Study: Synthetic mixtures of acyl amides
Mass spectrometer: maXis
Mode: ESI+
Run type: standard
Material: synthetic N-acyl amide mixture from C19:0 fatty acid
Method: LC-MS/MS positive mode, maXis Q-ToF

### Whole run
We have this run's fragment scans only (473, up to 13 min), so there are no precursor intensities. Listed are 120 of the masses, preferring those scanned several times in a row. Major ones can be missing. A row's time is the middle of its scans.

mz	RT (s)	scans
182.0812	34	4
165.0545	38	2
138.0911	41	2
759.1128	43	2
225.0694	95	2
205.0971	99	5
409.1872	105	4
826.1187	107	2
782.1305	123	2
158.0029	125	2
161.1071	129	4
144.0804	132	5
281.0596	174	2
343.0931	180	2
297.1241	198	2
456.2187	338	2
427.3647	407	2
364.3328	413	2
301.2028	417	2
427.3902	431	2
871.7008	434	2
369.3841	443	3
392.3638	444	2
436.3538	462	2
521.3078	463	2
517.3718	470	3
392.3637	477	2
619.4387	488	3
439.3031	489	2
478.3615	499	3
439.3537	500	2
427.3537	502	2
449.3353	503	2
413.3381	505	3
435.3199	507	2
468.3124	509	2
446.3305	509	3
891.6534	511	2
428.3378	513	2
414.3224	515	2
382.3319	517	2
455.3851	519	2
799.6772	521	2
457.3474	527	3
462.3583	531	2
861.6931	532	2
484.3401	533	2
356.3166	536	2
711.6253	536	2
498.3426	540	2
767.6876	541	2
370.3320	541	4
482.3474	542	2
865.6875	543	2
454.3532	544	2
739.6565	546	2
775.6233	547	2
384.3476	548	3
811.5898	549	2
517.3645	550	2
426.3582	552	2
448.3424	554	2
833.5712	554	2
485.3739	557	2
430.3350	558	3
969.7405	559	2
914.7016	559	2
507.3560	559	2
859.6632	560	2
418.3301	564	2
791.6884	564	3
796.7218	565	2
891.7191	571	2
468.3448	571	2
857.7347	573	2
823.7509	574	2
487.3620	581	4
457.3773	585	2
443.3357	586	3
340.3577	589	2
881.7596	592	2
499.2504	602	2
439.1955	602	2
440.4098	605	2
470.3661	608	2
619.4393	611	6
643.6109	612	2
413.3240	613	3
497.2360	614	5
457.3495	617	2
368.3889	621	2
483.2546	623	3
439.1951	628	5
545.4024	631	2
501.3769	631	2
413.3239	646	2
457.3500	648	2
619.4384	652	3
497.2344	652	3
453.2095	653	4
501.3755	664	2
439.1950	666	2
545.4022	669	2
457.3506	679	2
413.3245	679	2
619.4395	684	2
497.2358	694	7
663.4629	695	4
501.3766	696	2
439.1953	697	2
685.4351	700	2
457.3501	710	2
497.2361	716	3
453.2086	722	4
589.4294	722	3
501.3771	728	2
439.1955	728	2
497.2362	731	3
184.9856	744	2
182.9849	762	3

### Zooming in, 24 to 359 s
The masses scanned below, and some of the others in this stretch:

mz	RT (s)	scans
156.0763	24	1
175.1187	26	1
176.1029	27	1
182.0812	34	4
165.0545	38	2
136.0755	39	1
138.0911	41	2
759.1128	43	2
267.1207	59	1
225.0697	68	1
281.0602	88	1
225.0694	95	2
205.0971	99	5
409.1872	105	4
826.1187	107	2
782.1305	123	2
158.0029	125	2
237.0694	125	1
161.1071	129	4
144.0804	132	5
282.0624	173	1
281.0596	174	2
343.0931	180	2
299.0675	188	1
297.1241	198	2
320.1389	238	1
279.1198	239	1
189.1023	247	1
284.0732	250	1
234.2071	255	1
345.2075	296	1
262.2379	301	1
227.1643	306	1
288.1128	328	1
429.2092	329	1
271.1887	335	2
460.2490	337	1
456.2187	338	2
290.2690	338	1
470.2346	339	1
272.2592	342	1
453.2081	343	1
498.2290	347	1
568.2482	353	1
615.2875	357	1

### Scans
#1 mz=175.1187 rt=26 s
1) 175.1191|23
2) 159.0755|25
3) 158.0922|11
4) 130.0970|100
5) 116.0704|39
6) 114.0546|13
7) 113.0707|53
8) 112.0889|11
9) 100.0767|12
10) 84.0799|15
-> Likely Arginine, NC(N)=NCCCC(N)C(=O)O (C6H14N4O2, [M+H]+). Class: Carboxylic acids and derivatives.
Structure candidates for C6H14N4O2 [M+H]+, most likely first: Arginine, NC(N)=NCCCC(N)C(=O)O, p=0.72 | 2-amino-5-(carbamoylamino)pentanamide, NC(=O)NCCCC(N)C(N)=O, p=0.05 | other, p=0.23
Assigned peaks: 175.1191 precursor | 158.0922 C6H12N3O2+ (NH3 lost) | 130.0970 C5H12N3O+ (CH3NO lost) | 116.0704 C5H10NO2+ (CH5N3 lost) | 114.0546 C5H8NO2+ (CH7N3 lost) | 113.0707 C5H9N2O+ (CH6N2O lost) | 84.0799 C5H10N+ (CH5N3O2 lost)

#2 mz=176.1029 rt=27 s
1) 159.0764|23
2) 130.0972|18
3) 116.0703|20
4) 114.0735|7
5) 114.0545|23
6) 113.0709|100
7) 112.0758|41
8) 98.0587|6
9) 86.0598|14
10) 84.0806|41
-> Likely Citrulline, NC(=O)NCCCC(N)C(=O)O (C6H13N3O3, [M+H]+). Class: Carboxylic acids and derivatives.
Structure candidates for C6H13N3O3 [M+H]+, most likely first: Citrulline, NC(=O)NCCCC(N)C(=O)O, p=0.79 | other, p=0.21
Assigned peaks: 159.0764 C6H11N2O3+ (NH3 lost) | 130.0972 C5H12N3O+ (CH2O2 lost) | 116.0703 C5H10NO2+ (CH4N2O lost) | 114.0545 C5H8NO2+ (CH6N2O lost) | 113.0709 C5H9N2O+ (CH5NO2 lost) | 86.0598 C4H8NO+ (C2H6N2O2 lost) | 84.0806 C5H10N+ (CH4N2O3 lost)

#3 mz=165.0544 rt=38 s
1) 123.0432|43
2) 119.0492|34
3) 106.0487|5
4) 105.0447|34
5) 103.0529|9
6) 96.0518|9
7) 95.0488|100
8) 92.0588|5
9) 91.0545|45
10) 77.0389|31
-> Composition C9H9O3+; not identified further.
Assigned peaks: 123.0432 C7H7O2+ (C2H2O lost) | 119.0492 C8H7O+ (CH2O2 lost) | 95.0488 C6H7O+ (C3H2O2 lost) | 91.0545 C7H7+ (C2H2O3 lost) | 77.0389 C6H5+ (C3H4O3 lost)

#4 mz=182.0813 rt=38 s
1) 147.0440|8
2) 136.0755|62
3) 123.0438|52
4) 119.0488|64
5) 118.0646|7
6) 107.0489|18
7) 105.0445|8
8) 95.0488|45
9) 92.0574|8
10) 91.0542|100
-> Tyrosine, C9H11NO3, [M+H]+, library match (level 2). SMILES NC(Cc1ccc(O)cc1)C(=O)O. Belongs to Organic acids and derivatives / Carboxylic acids and derivatives.
Assigned peaks: 147.0440 C9H7O2+ (H2O + NH3 lost) | 136.0755 C8H10NO+ tyrosine immonium | 123.0438 C7H7O2+ (C2H5NO lost) | 119.0488 C8H7O+ (CH5NO2 lost) | 118.0646 C8H8N+ (CH2O2 + H2O lost) | 107.0489 C7H7O+ hydroxybenzyl | 95.0488 C6H7O+ (C3H5NO2 lost) | 91.0542 C7H7+ benzyl/tropylium

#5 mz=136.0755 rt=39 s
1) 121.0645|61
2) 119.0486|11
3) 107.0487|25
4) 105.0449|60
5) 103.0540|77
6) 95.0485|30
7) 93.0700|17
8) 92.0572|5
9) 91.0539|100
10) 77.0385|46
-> Composition C8H10NO+; not identified further. May be an in-source fragment.
Assigned peaks: 119.0486 C8H7O+ (NH3 lost) | 107.0487 C7H7O+ (CH3N lost) | 95.0485 C6H7O+ (C2H3N lost) | 93.0700 C7H9+ (HNCO lost) | 91.0539 C7H7+ (CH3NO lost) | 77.0385 C6H5+ (C2H5NO lost)

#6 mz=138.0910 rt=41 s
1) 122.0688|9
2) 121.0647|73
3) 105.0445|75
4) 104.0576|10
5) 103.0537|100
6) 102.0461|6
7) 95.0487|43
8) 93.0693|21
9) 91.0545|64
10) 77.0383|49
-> Composition C8H12NO+; not identified further. Class: Benzene and substituted derivatives.
Assigned peaks: 121.0647 C8H9O+ (NH3 lost) | 103.0537 C8H7+ (H2O + NH3 lost) | 95.0487 C6H7O+ (C2H5N lost) | 93.0693 C7H9+ (CH3NO lost) | 91.0545 C7H7+ (CH5NO lost) | 77.0383 C6H5+ (C2H7NO lost)

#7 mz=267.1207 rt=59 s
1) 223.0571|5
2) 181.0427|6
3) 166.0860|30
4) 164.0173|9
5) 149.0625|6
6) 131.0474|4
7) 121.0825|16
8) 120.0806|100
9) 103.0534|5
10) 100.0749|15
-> Low-mass fragments fit 120.0806 C8H10N+. Formula: undetermined. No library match.

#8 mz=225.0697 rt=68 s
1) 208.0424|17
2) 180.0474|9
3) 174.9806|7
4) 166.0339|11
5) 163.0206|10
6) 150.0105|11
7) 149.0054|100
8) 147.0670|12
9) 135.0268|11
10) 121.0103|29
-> Ion formula probably C10H13N2O2S+. Another ion of the same compound would help confirm this.
Assigned peaks: 208.0424 C10H10NO2S+ (NH3 lost) | 180.0474 C9H10NOS+ (CH3NO lost) | 163.0206 C9H7OS+ (CH6N2O lost) | 149.0054 C8H5OS+ (C2H8N2O lost) | 147.0670 C9H9NO+• | 135.0268 C8H7S+ (C2H6N2O2 lost) | 121.0103 C7H5S+ (C3H8N2O2 lost)

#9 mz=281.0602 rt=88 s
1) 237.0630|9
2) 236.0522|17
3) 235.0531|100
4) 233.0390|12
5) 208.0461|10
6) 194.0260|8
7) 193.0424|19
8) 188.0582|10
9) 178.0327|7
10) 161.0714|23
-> Ion C12H13N2O4S+, likely [M+H]+ of C12H12N2O4S; structure open.
Assigned peaks: 235.0531 C11H11N2O2S+ (CH2O2 lost) | 194.0260 C9H8NO2S+ (C3H5NO2 lost) | 193.0424 C9H9N2OS+ (C3H4O3 lost) | 178.0327 C9H8NOS+ (C3H5NO3 lost) | 161.0714 C9H9N2O+ (C3H4O3S lost)

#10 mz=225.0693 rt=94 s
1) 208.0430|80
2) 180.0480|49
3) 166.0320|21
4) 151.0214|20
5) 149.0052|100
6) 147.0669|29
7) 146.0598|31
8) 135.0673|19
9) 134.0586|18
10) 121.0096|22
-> Ion C10H13N2O2S+, likely [M+H]+ of C10H12N2O2S; structure open.
Structure candidates for C10H12N2O2S [M+H]+, most likely first: NCCc1cc(O)c2c(c1)SCC(=O)N2 (in silico), p=0.06 | NCCc1cc(O)c2c(c1)SC(=O)CN2 (in silico), p=0.04 | NCCc1ccc(O)c2c1SC(C=O)N2, p=0.03 | NCCc1ccc(O)c2c1SCC(=O)N2 (in silico), p=0.03 | other, p=0.84
Assigned peaks: 208.0430 C10H10NO2S+ (NH3 lost) | 180.0480 C9H10NOS+ (CH3NO lost) | 166.0320 C8H8NOS+ (C2H5NO lost) | 151.0214 C8H7OS+ (C2H6N2O lost) | 149.0052 C8H5OS+ (C2H8N2O lost) | 147.0669 C9H9NO+• | 146.0598 C9H8NO+ (CH5NOS lost) | 135.0673 C8H9NO+• | 121.0096 C7H5S+ (C3H8N2O2 lost)

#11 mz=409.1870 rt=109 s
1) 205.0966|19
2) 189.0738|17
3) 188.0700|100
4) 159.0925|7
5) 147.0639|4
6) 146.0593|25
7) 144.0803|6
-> Composition C22H25N4O4+; not identified further. Class: Indoles and derivatives.
Assigned peaks: 205.0966 C11H13N2O2+ | 188.0700 C11H10NO2+ | 146.0593 C9H8NO+ | 144.0803 C10H10N+

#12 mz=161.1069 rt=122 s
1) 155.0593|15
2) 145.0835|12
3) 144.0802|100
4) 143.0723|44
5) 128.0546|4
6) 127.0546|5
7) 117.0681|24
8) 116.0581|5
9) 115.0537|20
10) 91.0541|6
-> Likely Tryptamine, NCCc1c[nH]c2ccccc12 (C10H12N2, [M+H]+).
Structure candidates for C10H12N2 [M+H]+, most likely first: Tryptamine, NCCc1c[nH]c2ccccc12, p=0.83 | other, p=0.17
Assigned peaks: 144.0802 C10H10N+ (NH3 lost) | 143.0723 C10H9N+• | 115.0537 C9H7+ (CH6N2 lost) | 91.0541 C7H7+ (C3H6N2 lost)

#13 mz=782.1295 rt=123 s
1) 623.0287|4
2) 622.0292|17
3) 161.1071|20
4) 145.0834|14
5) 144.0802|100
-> Low-mass fragments fit 161.1071 C10H13N2+, 144.0802 C10H10N+. Formula: undetermined. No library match.

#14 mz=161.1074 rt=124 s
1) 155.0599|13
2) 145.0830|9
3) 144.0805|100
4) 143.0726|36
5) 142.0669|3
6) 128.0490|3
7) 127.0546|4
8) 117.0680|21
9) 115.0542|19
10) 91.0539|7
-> Likely Tryptamine, NCCc1c[nH]c2ccccc12 (C10H12N2, [M+H]+). Class: Indoles and derivatives.
Structure candidates for C10H12N2 [M+H]+, most likely first: Tryptamine, NCCc1c[nH]c2ccccc12, p=0.83 | other, p=0.17
Assigned peaks: 144.0805 C10H10N+ (NH3 lost) | 143.0726 C10H9N+• | 115.0542 C9H7+ (CH6N2 lost) | 91.0539 C7H7+ (C3H6N2 lost)

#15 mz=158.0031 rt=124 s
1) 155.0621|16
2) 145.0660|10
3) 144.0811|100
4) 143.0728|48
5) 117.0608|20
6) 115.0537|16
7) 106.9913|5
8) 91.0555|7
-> Formula: undetermined. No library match.

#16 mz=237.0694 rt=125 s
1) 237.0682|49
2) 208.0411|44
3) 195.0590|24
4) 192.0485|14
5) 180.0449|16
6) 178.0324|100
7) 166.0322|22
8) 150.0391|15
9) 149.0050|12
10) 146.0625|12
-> Ion C11H13N2O2S+, likely [M+H]+ of C11H12N2O2S; structure open.
Assigned peaks: 237.0682 precursor | 195.0590 C9H11N2OS+ (C2H2O lost) | 178.0324 C9H8NOS+ (C2H5NO lost) | 166.0322 C8H8NOS+ (C3H5NO lost) | 149.0050 C8H5OS+ (C3H8N2O lost)

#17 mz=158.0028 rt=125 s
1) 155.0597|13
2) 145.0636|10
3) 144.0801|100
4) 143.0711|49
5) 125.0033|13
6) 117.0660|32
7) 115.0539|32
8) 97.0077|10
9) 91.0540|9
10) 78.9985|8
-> Formula: undetermined. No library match.

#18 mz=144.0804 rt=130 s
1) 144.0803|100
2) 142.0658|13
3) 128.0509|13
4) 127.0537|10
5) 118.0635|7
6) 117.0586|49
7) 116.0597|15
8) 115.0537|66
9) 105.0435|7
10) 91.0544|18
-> Appears at about the same time as scan 12, and the two masses fit one molecule, C10H12N2, as [M+H]+ there and [M+H-NH3]+ here. So this ion is probably C10H10N+.

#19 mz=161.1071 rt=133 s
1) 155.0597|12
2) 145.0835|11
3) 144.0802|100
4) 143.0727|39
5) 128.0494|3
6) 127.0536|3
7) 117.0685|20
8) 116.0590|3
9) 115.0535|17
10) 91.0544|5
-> Likely Tryptamine, NCCc1c[nH]c2ccccc12 (C10H12N2, [M+H]+). Class: Indoles and derivatives.
Structure candidates for C10H12N2 [M+H]+, most likely first: Tryptamine, NCCc1c[nH]c2ccccc12, p=0.83 | other, p=0.17
Assigned peaks: 144.0802 C10H10N+ (NH3 lost) | 143.0727 C10H9N+• | 115.0535 C9H7+ (CH6N2 lost) | 91.0544 C7H7+ (C3H6N2 lost)

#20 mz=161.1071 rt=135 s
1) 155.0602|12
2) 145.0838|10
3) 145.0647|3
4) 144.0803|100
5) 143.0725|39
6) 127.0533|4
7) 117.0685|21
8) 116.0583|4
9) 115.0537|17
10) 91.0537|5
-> Likely Tryptamine, NCCc1c[nH]c2ccccc12 (C10H12N2, [M+H]+). Class: Indoles and derivatives.
Structure candidates for C10H12N2 [M+H]+, most likely first: Tryptamine, NCCc1c[nH]c2ccccc12, p=0.83 | other, p=0.17
Assigned peaks: 144.0803 C10H10N+ (NH3 lost) | 143.0725 C10H9N+• | 115.0537 C9H7+ (CH6N2 lost) | 91.0537 C7H7+ (C3H6N2 lost)

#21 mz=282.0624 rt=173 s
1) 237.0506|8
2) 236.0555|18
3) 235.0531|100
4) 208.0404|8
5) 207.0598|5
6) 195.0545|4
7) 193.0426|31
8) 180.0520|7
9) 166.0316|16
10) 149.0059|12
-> Ion C12H13N2O4S+, likely [M+H]+ of C12H12N2O4S; structure open. What was isolated is the M+1 isotope of that ion.

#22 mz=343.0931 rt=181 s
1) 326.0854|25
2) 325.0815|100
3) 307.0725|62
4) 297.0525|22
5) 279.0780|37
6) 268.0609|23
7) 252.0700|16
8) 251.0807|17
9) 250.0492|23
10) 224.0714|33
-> Ion C17H15N2O6+, likely [M+H]+ of C17H14N2O6; structure open.

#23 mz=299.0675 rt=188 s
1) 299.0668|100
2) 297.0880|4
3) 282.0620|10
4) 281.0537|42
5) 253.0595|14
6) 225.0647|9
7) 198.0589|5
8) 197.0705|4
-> Ion formula probably C15H11N2O5+.
Assigned peaks: 299.0668 precursor | 282.0620 C15H10N2O4+• | 281.0537 C15H9N2O4+ (H2O lost) | 253.0595 C14H9N2O3+ (CH2O2 lost) | 225.0647 C13H9N2O2+ (C2H2O3 lost) | 197.0705 C12H9N2O+ (C3H2O4 lost)

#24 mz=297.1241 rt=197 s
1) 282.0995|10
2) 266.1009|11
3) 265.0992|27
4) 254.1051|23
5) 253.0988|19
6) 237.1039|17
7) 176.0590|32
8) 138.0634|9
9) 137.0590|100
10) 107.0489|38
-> Ion formula probably C17H17N2O3+.
Assigned peaks: 254.1051 C15H14N2O2+• | 137.0590 C8H9O2+ (C9H8N2O lost) | 107.0489 C7H7O+ (C10H10N2O2 lost)

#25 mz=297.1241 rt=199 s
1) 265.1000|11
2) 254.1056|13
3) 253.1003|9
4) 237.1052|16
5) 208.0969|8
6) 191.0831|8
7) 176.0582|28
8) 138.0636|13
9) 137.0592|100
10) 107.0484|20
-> Ion formula probably C17H17N2O3+.
Assigned peaks: 254.1056 C15H14N2O2+• | 208.0969 C11H14NO3+ (C6H3N lost) | 176.0582 C9H8N2O2+• | 137.0592 C8H9O2+ (C9H8N2O lost) | 107.0484 C7H7O+ (C10H10N2O2 lost)

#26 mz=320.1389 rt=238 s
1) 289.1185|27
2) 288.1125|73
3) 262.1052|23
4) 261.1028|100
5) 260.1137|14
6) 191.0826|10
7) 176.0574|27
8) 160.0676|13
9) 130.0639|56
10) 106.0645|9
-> Ion C19H18N3O2+, likely [M+H]+ of C19H17N3O2; structure open.
Assigned peaks: 288.1125 C18H14N3O+ (CH4O lost) | 261.1028 C17H13N2O+ (C2H5NO lost) | 176.0574 C9H8N2O2+• | 106.0645 C7H8N+

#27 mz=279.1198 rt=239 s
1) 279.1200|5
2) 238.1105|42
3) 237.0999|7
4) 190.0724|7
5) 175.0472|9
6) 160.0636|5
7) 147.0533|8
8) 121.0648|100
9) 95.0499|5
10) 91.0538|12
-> Low-mass fragments fit 121.0648 C8H9O+, 91.0538 C7H7+. Formula: undetermined. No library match.

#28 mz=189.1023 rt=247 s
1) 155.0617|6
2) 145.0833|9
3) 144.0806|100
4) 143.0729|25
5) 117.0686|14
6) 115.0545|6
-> [M+H]+ of C11H12N2O; best candidate, uncertain: N-[2-(1H-indol-3-yl)ethyl]formamide, O=CNCCc1c[nH]c2ccccc12. Class: Indoles and derivatives.
Structure candidates for C11H12N2O [M+H]+, most likely first: N-[2-(1H-indol-3-yl)ethyl]formamide, O=CNCCc1c[nH]c2ccccc12, p=0.55 | N-[1-(1H-indol-3-yl)ethyl]formamide, CC(NC=O)c1c[nH]c2ccccc12, p=0.06 | other, p=0.39
Assigned peaks: 144.0806 C10H10N+ (CH3NO lost) | 143.0729 C10H9N+• | 115.0545 C9H7+ (C2H6N2O lost)

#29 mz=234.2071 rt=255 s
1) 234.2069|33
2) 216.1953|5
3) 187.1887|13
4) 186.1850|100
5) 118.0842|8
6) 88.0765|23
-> [M+H]+ of C12H27NO3; best candidate, uncertain: N,N-bis(2-hydroxyethyl)octan-1-amine oxide, CCCCCCCC[N+]([O-])(CCO)CCO.
Structure candidates for C12H27NO3 [M+H]+, most likely first: N,N-bis(2-hydroxyethyl)octan-1-amine oxide, CCCCCCCC[N+]([O-])(CCO)CCO, p=0.54 | CCCCC(CC)C[N+]([O-])(CCO)CCO (in silico), p=0.04 | other, p=0.42
Assigned peaks: 234.2069 precursor | 216.1953 C12H26NO2+ (H2O lost) | 186.1850 C11H24NO+ (CH4O2 lost) | 88.0765 C4H10NO+ (C8H18O2 lost)

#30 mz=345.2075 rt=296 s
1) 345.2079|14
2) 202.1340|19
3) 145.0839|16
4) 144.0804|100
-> Ion formula probably C22H25N4+.
Assigned peaks: 345.2079 precursor | 202.1340 C12H16N3+ (C10H9N lost) | 144.0804 C10H10N+

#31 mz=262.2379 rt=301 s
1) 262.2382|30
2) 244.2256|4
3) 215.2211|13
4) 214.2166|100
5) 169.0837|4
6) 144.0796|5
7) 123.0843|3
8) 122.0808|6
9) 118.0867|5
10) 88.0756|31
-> Composition C14H32NO3+; not identified further.
Assigned peaks: 262.2382 precursor | 214.2166 C13H28NO+ (CH4O2 lost) | 122.0808 C4H12NO3+ (C10H20 lost) | 118.0867 C5H12NO2+ (C9H20O lost) | 88.0756 C4H10NO+ (C10H22O2 lost)

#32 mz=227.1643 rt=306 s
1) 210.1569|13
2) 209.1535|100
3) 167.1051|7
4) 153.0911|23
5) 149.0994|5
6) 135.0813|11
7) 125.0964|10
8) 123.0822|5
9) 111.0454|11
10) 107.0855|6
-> Ion formula probably C13H23O3+. Another ion of the same compound would help confirm this.
Assigned peaks: 209.1535 C13H21O2+ (H2O lost) | 153.0911 C9H13O2+ (C4H10O lost) | 125.0964 C8H13O+ (C5H10O2 lost) | 107.0855 C8H11+ (C5H12O3 lost)

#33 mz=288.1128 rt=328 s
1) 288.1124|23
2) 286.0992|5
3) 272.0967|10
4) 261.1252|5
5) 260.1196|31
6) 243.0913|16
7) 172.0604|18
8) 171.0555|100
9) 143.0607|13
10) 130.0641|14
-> Ion C18H14N3O+, likely [M+H]+ of C18H13N3O; structure open.
Structure candidates for C18H13N3O [M+H]+, most likely first: O=C1Nc2c([nH]c3ccccc23)C1c1c[nH]c2ccccc12 (in silico), p=0.15 | other, p=0.85
Assigned peaks: 288.1124 precursor | 243.0913 C17H11N2+ (CH3NO lost) | 171.0555 C10H7N2O+ (C8H7N lost) | 143.0607 C9H7N2+ (C9H7NO lost) | 130.0641 C9H8N+ (C9H6N2O lost)

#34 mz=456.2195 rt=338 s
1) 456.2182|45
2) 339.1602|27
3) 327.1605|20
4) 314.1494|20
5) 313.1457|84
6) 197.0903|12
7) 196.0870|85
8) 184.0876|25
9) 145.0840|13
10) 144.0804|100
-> Low-mass fragments fit 144.0804 C10H10N+. Formula: undetermined. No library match.

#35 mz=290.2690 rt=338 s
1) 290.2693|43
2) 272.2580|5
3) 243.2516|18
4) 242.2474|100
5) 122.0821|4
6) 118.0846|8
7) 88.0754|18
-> Ion C16H36NO3+, likely [M+H]+ of C16H35NO3; structure open. Class: Organonitrogen compounds.
Structure candidates for C16H35NO3 [M+H]+, most likely first: N,N-bis(2-hydroxyethyl)dodecan-1-amine oxide, CCCCCCCCCCCC[N+]([O-])(CCO)CCO, p=0.46 | other, p=0.54
Assigned peaks: 290.2693 precursor | 272.2580 C16H34NO2+ (H2O lost) | 242.2474 C15H32NO+ (CH4O2 lost) | 88.0754 C4H10NO+

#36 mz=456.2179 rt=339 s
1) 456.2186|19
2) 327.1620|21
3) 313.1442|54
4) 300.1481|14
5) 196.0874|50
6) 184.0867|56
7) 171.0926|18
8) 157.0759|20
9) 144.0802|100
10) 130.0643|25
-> Low-mass fragments fit 157.0759 C10H9N2+, 144.0802 C10H10N+, 130.0643 C9H8N+. Formula: undetermined. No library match.

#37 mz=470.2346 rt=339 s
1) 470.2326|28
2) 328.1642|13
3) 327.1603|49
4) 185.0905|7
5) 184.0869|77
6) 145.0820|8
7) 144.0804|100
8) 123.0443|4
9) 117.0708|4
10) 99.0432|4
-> Ion formula probably C31H28N5+. Another ion of the same compound would help confirm this.
Assigned peaks: 470.2326 precursor | 327.1603 C21H19N4+ (C10H9N lost) | 184.0869 C11H10N3+ | 144.0804 C10H10N+

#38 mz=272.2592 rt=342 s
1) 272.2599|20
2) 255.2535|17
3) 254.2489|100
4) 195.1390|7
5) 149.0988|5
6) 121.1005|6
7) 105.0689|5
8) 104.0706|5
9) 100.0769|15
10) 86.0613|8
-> Composition C16H34NO2+; not identified further. Another ion of the same compound would help confirm this.

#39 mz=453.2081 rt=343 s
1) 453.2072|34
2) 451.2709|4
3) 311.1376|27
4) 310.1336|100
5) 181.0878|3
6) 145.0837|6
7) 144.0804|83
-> Ion formula probably C31H25N4+.
Assigned peaks: 453.2072 precursor | 310.1336 C21H16N3+ (C10H9N lost) | 144.0804 C10H10N+

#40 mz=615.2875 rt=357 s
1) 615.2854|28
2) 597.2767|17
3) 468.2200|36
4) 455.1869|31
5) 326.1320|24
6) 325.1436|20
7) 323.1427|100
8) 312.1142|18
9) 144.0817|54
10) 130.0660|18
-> Losses from the precursor: H2O to 597.2767. Tentative formulas, best first: C36H40FN2O6+, score 0.50; C34H42F3N2O3S+, score 0.50. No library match.

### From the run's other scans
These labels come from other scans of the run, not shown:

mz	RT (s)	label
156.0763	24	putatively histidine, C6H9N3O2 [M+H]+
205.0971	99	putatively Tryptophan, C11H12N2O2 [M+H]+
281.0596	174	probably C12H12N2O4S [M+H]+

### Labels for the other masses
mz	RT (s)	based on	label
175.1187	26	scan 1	likely Arginine, C6H14N4O2 [M+H]+
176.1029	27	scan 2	likely Citrulline, C6H13N3O3 [M+H]+
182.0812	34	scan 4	putatively Tyrosine, C9H11NO3 [M+H]+
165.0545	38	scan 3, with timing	probably [M+H-NH3]+ of the molecule that gives 182.0812 (putatively Tyrosine)
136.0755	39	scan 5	C8H10NO+
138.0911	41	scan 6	C8H12NO+
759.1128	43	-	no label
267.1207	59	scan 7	no label
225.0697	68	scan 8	tentatively C10H13N2O2S+
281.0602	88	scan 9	probably C12H12N2O4S [M+H]+
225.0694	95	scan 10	probably C10H12N2O2S [M+H]+
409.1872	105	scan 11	C22H25N4O4+
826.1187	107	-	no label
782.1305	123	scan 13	no label
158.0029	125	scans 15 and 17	no label
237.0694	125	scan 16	probably C11H12N2O2S [M+H]+
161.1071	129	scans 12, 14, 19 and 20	likely Tryptamine, C10H12N2 [M+H]+
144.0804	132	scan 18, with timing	probably [M+H-NH3]+ of the molecule that gives 161.1071 (likely Tryptamine)
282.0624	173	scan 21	perhaps an isotope peak of C12H13N2O4S+
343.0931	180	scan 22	probably C17H14N2O6 [M+H]+
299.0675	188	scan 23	tentatively C15H11N2O5+
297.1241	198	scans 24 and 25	tentatively C17H17N2O3+
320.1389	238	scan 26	probably C19H17N3O2 [M+H]+
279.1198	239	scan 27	no label
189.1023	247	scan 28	tentatively N-[2-(1H-indol-3-yl)ethyl]formamide, C11H12N2O [M+H]+
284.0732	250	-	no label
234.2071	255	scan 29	tentatively N,N-bis(2-hydroxyethyl)octan-1-amine oxide, C12H27NO3 [M+H]+, usually a lab contaminant
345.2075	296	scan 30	tentatively C22H25N4+
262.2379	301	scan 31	C14H32NO3+
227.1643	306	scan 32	tentatively C13H23O3+
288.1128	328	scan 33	probably C18H13N3O [M+H]+
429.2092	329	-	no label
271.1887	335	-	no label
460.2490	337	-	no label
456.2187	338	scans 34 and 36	no label
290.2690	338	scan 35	probably C16H35NO3 [M+H]+
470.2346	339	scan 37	tentatively C31H28N5+
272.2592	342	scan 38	probably C16H34NO2+
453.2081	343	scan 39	tentatively C31H25N4+
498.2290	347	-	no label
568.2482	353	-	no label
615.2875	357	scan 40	no label

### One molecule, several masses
- At 34 s, 2 masses probably come from one molecule, putatively Tyrosine (C9H11NO3): 182.0812 [M+H]+ and 165.0545 [M+H-NH3]+.
- At 129 s, 2 masses probably come from one molecule, likely Tryptamine (C10H12N2): 161.1071 [M+H]+ and 144.0804 [M+H-NH3]+.